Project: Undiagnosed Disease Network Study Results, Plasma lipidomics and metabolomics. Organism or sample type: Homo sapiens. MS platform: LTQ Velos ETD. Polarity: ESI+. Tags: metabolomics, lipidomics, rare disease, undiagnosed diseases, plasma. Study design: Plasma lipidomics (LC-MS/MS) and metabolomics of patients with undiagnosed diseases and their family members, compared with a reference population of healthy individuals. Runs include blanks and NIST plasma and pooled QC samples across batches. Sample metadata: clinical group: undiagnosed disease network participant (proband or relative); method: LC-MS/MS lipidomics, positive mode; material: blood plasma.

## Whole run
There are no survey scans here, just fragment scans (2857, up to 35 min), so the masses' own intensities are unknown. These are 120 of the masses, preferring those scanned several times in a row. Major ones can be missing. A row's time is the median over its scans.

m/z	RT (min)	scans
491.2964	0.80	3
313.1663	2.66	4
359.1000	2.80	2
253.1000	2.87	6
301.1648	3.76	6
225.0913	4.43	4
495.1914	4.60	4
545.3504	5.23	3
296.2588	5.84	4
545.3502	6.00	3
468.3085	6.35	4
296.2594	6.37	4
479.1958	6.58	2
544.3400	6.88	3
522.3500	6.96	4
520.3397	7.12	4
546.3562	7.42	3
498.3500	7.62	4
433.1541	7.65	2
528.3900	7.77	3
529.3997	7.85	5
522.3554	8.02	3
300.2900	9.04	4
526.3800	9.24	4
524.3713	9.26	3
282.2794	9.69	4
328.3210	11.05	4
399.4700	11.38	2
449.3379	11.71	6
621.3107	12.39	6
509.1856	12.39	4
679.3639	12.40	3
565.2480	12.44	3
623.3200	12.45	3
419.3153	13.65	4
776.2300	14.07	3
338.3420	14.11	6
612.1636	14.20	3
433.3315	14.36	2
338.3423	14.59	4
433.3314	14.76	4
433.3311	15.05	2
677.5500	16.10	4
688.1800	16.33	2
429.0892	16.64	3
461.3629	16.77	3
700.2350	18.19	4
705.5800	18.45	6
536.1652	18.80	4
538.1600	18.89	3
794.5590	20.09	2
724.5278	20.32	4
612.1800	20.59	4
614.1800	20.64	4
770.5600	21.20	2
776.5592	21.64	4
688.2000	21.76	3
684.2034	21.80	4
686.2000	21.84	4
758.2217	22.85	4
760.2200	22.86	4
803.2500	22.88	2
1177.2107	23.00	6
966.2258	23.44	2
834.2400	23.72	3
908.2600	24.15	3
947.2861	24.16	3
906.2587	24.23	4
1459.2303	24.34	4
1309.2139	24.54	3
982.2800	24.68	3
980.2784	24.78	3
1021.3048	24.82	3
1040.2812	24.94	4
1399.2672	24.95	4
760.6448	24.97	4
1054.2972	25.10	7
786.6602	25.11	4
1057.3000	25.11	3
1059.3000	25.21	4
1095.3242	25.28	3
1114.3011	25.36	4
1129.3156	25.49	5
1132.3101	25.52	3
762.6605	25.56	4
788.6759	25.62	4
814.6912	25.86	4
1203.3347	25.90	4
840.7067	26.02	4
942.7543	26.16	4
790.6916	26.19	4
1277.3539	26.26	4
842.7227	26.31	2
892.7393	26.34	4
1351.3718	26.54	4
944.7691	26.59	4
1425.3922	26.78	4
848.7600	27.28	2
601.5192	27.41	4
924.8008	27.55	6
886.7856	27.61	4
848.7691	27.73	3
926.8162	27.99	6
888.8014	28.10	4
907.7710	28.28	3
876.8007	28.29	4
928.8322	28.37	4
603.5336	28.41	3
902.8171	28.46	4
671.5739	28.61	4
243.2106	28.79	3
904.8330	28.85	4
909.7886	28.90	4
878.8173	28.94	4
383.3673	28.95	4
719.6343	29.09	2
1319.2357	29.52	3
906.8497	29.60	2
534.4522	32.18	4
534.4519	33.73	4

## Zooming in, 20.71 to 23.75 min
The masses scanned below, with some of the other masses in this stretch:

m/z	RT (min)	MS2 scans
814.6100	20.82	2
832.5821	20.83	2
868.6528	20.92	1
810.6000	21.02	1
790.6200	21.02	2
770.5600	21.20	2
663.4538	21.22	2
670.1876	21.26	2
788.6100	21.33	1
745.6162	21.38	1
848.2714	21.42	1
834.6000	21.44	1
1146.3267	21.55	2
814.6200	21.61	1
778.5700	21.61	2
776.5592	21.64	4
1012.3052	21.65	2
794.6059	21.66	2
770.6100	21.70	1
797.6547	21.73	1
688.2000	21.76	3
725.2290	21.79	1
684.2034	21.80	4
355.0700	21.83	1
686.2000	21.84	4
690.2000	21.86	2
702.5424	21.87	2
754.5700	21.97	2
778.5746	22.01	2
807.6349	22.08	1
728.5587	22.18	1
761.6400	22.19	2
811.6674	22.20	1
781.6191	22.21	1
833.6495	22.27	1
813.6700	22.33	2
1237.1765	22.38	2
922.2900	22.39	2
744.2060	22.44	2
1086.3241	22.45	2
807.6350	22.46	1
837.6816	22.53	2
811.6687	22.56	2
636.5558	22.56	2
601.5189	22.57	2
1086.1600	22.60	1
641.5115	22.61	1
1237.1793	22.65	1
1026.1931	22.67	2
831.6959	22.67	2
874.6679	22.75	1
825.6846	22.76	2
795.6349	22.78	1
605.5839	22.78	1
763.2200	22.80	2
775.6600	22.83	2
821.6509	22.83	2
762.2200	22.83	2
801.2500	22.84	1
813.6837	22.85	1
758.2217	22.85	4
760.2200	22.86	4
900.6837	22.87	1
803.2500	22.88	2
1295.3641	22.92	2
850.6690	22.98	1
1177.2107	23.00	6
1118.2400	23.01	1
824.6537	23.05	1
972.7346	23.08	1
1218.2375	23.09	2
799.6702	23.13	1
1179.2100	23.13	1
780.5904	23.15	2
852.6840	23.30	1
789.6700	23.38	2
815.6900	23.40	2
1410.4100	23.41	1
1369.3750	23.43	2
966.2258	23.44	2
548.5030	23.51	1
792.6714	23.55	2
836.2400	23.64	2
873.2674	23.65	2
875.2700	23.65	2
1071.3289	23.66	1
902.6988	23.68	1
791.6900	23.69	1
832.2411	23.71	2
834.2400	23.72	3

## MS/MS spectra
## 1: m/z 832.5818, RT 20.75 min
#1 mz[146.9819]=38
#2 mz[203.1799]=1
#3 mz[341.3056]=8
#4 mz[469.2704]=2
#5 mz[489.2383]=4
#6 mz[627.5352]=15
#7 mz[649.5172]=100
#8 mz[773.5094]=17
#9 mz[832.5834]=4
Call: A weak lead: PC 38:4, C46H84NO8P, [M+Na]+. Estimated probability 0.50.
Peak assignments: 146.9819 C2H5NaO4P+ | 341.3056 C21H41O3+ | 489.2383 C25H39NaO6P+ | 773.5094 C43H75NaO8P+ (loss of C3H9N) | 832.5834 C46H84NNaO8P+ precursor

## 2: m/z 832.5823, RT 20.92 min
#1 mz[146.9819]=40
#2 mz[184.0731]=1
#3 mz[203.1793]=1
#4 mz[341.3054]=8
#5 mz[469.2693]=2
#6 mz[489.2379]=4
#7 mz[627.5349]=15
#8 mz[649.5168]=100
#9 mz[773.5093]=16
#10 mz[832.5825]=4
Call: A weak lead: PC 38:4, C46H84NO8P, [M+Na]+. Estimated probability 0.50.
Peak assignments: 146.9819 C2H5NaO4P+ | 341.3054 C21H41O3+ | 489.2379 C25H39NaO6P+ | 773.5093 C43H75NaO8P+ (loss of C3H9N) | 832.5825 C46H84NNaO8P+ precursor

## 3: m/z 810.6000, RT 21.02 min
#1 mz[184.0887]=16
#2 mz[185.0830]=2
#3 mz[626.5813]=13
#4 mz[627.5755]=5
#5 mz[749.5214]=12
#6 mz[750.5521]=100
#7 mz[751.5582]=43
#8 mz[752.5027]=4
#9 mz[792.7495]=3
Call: Tentative composition C46H85NO8P+. A better scan would help confirm this.

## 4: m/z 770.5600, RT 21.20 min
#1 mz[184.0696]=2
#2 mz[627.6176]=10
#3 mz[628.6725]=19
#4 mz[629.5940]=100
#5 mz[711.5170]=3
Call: Tentative composition C43H79NO8P+. The selected precursor is its M+2 isotope peak.

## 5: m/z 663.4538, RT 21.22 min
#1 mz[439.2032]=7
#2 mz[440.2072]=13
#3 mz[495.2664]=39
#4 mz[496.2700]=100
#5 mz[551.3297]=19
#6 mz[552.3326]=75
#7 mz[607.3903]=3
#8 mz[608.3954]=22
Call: [M+H]+ of C42H63O4P, probably Tris(2,4-di-tert-butylphenyl)phosphate, CC(C)(C)c1ccc(OP(=O)(Oc2ccc(C(C)(C)C)cc2C(C)(C)C)Oc2ccc(C(C)(C)C)cc2C(C)(C)C)c(C(C)(C)C)c1.

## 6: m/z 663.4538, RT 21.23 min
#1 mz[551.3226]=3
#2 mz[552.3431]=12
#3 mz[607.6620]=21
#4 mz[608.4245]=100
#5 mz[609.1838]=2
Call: Composition C42H64O4P+; not identified further. A better scan would help confirm this.

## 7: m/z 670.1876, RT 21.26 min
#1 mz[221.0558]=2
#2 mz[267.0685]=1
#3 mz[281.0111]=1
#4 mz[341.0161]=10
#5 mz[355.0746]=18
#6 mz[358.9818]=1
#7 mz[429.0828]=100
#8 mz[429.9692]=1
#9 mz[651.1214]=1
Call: Likely siloxane background ion. Estimated probability 0.95.

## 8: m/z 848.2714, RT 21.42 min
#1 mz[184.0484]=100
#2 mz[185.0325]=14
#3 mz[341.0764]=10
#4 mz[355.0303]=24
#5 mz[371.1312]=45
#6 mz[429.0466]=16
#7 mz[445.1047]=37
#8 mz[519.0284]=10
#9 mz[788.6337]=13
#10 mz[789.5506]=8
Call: Likely siloxane background ion. A better scan would help confirm this. Estimated probability 0.93.

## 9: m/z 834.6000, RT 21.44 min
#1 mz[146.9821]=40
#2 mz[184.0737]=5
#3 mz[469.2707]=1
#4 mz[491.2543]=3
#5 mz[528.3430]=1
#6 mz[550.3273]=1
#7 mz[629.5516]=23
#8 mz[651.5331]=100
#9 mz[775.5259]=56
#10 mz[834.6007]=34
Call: Tentative composition C46H86NNaO8P+. Estimated probability 0.59.
Peak assignments: 146.9821 C2H5NaO4P+ | 629.5516 C41H73O4+ | 775.5259 C43H77NaO8P+ (loss of C3H9N) | 834.6007 C46H86NNaO8P+ precursor

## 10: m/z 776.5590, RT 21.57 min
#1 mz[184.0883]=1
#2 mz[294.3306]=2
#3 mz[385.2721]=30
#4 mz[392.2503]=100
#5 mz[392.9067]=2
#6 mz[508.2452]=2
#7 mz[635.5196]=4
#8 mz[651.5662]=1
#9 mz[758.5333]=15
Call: Tentative composition C45H79NO7P+. Estimated probability 0.76.
Peak assignments: 385.2721 C18H42O6P+

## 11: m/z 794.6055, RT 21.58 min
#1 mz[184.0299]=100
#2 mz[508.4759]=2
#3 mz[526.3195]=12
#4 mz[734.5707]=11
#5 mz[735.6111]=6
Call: Tentative composition C46H85NO7P+. A better scan would help confirm this. Estimated probability 0.87.

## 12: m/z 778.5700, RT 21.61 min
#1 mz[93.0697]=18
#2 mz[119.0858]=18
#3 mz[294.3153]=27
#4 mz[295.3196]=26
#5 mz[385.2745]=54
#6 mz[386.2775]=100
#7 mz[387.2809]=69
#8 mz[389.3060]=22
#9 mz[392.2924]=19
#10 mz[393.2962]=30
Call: Low-mass fragments fit 119.0858 C9H11+, 93.0697 C7H9+. No confident formula. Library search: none.

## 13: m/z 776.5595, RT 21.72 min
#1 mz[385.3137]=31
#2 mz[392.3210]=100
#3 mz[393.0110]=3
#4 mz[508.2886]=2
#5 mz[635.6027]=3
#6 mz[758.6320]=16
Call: Composition C45H79NO7P+; not identified further. A better scan would help confirm this. Estimated probability 0.95.

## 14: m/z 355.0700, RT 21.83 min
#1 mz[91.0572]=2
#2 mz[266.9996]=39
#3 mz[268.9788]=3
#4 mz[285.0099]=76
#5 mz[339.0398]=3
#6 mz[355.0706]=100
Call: Likely siloxane background ion. Estimated probability 0.95.

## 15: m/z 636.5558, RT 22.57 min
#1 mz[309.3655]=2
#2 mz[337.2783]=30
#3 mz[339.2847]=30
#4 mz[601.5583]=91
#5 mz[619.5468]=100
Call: Tentative composition C39H74NO5+. A better scan would help confirm this. Some main peaks are unassigned, so the spectrum may be mixed.

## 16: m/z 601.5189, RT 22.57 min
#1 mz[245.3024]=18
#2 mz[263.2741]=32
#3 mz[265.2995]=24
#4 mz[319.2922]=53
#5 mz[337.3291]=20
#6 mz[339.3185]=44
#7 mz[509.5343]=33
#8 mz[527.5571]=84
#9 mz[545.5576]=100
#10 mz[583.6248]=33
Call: Tentative composition C39H69O4+. A better scan would help confirm this.

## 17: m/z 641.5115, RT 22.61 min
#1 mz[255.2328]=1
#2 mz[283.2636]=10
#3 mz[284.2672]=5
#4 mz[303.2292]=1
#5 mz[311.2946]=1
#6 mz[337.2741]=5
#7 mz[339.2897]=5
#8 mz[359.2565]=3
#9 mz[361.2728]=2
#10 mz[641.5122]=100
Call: C39H70NaO5+; most likely C39H70O5 as [M+Na]+. No structure assigned. Estimated probability 0.79.
Peak assignments: 255.2328 C16H31O2+ | 283.2636 C18H35O2+ | 303.2292 C18H32NaO2+ | 311.2946 C20H39O2+ | 337.2741 C21H37O3+ | 339.2897 C21H39O3+ | 359.2565 C21H36NaO3+ | 641.5122 C39H70NaO5+ precursor

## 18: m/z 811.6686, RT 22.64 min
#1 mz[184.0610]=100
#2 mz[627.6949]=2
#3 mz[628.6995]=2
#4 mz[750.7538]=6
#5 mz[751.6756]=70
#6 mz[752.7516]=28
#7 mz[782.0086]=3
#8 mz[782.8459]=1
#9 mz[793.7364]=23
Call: Tentative composition C47H92N2O6P+. A better scan would help confirm this.

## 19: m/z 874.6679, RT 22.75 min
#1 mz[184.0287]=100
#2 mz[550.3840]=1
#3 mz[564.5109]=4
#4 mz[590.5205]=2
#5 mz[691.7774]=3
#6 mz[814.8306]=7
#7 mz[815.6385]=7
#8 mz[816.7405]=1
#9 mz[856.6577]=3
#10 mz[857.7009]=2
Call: Composition C52H93NO7P+; not identified further. Estimated probability 0.93. Likely class: Glycerophospholipids. A better scan would help confirm this.
Peak assignments: 184.0287 C8H9O3P+•

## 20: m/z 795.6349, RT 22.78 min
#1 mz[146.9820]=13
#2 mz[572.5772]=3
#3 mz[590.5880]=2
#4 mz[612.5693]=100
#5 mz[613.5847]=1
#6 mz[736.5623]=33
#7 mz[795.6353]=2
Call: C44H89N2NaO6P+; most likely C44H89N2O6P as [M+Na]+. No structure assigned. Estimated probability 0.76.
Peak assignments: 146.9820 C2H5NaO4P+ | 736.5623 C41H80NNaO6P+ (loss of C3H9N) | 795.6353 C44H89N2NaO6P+ precursor

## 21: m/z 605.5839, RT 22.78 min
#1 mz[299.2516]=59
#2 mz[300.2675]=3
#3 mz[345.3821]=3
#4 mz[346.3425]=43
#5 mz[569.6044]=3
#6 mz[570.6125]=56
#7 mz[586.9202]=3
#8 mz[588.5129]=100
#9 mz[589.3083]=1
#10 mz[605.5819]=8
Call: Likely inorganic or metal-containing ion. A better scan would help confirm this. Estimated probability 0.78.

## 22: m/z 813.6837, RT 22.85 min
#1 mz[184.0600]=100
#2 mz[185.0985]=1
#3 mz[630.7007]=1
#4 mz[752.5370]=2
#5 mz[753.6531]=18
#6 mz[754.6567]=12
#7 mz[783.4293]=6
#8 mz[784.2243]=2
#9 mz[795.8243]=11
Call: Tentative composition C47H94N2O6P+. A better scan would help confirm this.

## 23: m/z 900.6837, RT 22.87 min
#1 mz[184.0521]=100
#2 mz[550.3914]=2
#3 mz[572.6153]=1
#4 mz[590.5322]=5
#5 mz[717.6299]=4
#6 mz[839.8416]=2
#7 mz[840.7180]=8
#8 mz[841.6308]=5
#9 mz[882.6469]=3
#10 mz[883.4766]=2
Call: A weak lead: PC O-46:8, C54H94NO7P, [M+H]+. A better scan would help confirm this. Estimated probability 0.68.
Peak assignments: 590.5322 C41H68NO+

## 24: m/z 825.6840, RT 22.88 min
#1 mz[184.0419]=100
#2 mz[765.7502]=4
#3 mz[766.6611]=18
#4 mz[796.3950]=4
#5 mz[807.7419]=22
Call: Composition C48H94N2O6P+; not identified further. A better scan would help confirm this.

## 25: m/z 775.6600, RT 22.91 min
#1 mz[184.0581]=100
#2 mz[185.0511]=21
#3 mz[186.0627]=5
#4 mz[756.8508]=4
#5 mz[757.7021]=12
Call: Tentative composition C44H90N2O6P+. The selected precursor is its M+2 isotope peak.

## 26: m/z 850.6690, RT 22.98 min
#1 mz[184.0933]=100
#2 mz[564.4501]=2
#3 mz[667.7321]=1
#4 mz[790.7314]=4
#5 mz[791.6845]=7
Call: Composition C50H93NO7P+; not identified further. A better scan would help confirm this.

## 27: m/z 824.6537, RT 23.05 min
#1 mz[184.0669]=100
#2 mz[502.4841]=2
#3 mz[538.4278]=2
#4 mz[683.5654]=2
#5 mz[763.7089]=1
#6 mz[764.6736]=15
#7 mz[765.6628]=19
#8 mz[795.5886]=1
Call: Tentative composition C48H91NO7P+. A better scan would help confirm this. Some main peaks are unassigned, so the spectrum may be mixed.

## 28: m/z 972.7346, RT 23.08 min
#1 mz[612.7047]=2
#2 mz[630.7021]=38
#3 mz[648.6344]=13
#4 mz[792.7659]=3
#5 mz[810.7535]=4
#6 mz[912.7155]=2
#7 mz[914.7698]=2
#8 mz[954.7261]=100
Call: Tentative composition C54H102NO13+. Estimated probability 0.81.
Peak assignments: 954.7261 C54H100NO12+ (loss of H2O)

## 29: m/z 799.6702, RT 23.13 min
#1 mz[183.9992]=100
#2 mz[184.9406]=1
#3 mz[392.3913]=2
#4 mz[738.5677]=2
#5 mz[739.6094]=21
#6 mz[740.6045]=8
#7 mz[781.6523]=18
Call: Composition C46H92N2O6P+; not identified further. A better scan would help confirm this.

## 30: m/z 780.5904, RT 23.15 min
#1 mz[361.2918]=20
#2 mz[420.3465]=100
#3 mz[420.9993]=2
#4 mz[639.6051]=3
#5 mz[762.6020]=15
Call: Tentative composition C45H83NO7P+. A better scan would help confirm this. Estimated probability 0.72.
Peak assignments: 420.3465 C26H46NO3+

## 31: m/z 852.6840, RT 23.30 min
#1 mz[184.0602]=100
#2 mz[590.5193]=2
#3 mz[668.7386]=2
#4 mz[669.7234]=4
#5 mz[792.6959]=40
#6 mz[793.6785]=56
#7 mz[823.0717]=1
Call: A weak lead: PC O-42:4, C50H94NO7P, [M+H]+. A better scan would help confirm this. Estimated probability 0.69.
Peak assignments: 184.0602 C8H10NO4+

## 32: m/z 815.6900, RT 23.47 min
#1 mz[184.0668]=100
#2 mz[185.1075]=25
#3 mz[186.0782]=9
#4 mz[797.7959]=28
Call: Tentative composition C47H94N2O6P+. The selected precursor is its M+2 isotope peak.

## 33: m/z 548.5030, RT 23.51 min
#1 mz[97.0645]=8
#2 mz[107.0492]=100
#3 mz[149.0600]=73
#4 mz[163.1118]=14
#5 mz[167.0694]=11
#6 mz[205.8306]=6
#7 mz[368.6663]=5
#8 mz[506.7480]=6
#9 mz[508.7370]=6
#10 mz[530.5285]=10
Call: [M+NH4]+ of C35H62O3; probably Irganox 1076, CCCCCCCCCCCCCCCCCCOC(=O)CCc1cc(C(C)(C)C)c(O)c(C(C)(C)C)c1 or a near isomer. Estimated probability 0.79.
Peak assignments: 97.0645 C6H9O+ | 107.0492 C7H7O+ | 149.0600 C9H9O2+ | 163.1118 C11H15O+ | 167.0694 C9H11O3+

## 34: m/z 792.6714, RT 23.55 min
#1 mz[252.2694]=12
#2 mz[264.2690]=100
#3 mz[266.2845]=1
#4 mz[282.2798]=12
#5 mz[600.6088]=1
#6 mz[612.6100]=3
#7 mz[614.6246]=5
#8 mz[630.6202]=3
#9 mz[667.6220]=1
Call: Likely the lipid HexCer 42:2;O2 (C48H91NO8, [M+H-H2O]+). Estimated probability 0.82.
Peak assignments: 252.2694 C17H34N+ | 264.2690 C18H34N+ | 282.2798 C18H36NO+ | 614.6246 C42H80NO+

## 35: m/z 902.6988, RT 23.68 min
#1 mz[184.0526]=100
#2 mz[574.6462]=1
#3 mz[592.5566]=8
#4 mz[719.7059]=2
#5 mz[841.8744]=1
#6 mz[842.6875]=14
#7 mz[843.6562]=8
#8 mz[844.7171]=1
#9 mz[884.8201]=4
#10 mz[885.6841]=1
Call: A weak lead: PC O-46:7, C54H96NO7P, [M+H]+. A better scan would help confirm this. Estimated probability 0.68.

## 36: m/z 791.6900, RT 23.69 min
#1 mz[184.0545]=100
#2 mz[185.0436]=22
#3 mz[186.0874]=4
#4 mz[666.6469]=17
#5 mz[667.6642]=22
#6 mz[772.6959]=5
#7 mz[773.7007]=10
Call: Tentative composition C45H94N2O6P+. The selected precursor is its M+2 isotope peak.

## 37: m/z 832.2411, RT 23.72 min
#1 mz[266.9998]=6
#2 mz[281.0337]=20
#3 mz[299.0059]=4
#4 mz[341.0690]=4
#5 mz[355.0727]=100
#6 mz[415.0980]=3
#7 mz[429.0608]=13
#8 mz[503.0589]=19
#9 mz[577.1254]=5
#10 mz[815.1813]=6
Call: Likely siloxane background ion. A better scan would help confirm this. Estimated probability 0.93.

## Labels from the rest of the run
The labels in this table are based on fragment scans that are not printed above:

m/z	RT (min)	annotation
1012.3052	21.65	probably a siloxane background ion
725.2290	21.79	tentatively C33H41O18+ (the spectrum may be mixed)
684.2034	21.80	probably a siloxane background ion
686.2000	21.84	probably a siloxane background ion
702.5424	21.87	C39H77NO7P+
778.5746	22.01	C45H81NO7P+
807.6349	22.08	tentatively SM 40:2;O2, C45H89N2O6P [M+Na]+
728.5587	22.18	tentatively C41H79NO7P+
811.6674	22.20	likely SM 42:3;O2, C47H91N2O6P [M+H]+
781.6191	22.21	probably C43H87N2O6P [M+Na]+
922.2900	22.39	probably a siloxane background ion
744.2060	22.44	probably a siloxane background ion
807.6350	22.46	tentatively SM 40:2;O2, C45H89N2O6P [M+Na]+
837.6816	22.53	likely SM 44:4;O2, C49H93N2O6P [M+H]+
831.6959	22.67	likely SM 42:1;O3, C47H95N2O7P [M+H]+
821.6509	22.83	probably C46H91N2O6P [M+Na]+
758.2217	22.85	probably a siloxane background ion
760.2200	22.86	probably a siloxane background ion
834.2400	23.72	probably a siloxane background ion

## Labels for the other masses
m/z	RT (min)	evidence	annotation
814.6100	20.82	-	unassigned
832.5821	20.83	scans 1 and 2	tentatively PC 38:4, C46H84NO8P [M+Na]+
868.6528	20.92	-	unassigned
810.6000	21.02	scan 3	tentatively C46H85NO8P+
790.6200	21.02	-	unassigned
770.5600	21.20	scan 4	perhaps an isotope peak of C43H79NO8P+
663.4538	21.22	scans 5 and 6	likely Tris(2,4-di-tert-butylphenyl)phosphate, C42H63O4P [M+H]+, usually a lab contaminant
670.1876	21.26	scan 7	probably a siloxane background ion
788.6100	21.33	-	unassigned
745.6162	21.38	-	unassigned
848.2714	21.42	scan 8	probably a siloxane background ion
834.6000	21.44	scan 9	tentatively C46H86NNaO8P+
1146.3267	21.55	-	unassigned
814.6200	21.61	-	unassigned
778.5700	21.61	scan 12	unassigned
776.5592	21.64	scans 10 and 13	tentatively C45H79NO7P+
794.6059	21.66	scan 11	tentatively C46H85NO7P+
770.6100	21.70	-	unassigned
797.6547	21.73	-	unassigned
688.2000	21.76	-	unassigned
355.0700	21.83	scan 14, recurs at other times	probably a siloxane background ion (perhaps background, or a peak's tail)
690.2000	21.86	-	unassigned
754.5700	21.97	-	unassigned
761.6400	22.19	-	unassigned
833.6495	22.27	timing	probably [M+Na]+ of the molecule that gives 811.6674 (likely SM 42:3;O2)
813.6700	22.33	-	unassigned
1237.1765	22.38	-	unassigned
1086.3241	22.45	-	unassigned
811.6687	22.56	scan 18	tentatively C47H92N2O6P+
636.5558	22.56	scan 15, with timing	probably [M+NH4]+ of the molecule that gives 641.5115 (C39H70O5)
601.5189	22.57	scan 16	tentatively C39H69O4+
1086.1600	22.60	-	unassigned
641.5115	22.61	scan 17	probably C39H70O5 [M+Na]+
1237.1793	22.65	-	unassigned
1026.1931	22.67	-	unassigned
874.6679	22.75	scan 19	probably C52H93NO7P+
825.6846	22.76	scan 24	probably C48H94N2O6P+
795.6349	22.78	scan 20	probably C44H89N2O6P [M+Na]+
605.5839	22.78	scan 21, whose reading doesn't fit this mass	unassigned
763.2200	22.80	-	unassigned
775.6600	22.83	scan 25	perhaps an isotope peak of C44H90N2O6P+
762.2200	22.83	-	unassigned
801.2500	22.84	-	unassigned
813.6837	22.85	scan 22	tentatively C47H94N2O6P+
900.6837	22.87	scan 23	tentatively PC O-46:8, C54H94NO7P [M+H]+
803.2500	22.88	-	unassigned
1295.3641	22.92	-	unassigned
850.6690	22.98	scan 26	probably C50H93NO7P+
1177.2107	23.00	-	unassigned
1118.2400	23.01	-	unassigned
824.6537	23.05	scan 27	tentatively C48H91NO7P+ (the spectrum may be mixed)
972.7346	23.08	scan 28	tentatively C54H102NO13+
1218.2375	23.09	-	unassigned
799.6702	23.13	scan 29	probably C46H92N2O6P+
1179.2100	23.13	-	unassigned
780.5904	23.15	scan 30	tentatively C45H83NO7P+
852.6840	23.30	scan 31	tentatively PC O-42:4, C50H94NO7P [M+H]+
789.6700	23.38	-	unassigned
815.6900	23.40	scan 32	perhaps an isotope peak of C47H94N2O6P+
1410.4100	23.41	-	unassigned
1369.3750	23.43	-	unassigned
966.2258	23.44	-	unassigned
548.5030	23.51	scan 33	likely Irganox 1076 or an isomer, C35H62O3 [M+NH4]+, usually a lab contaminant
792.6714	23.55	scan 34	likely HexCer 42:2;O2, C48H91NO8 [M+H-H2O]+
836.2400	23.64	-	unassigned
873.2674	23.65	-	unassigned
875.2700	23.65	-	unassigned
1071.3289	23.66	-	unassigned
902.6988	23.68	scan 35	tentatively PC O-46:7, C54H96NO7P [M+H]+
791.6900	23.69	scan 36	perhaps an isotope peak of C45H94N2O6P+
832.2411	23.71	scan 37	probably a siloxane background ion

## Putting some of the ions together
- At 22.20 min, 2 masses probably come from one molecule, likely SM 42:3;O2 (C47H91N2O6P): 811.6674 [M+H]+ and 833.6495 [M+Na]+.
- At 22.61 min, 2 masses probably come from one molecule, C39H70O5: 641.5115 [M+Na]+ and 636.5558 [M+NH4]+.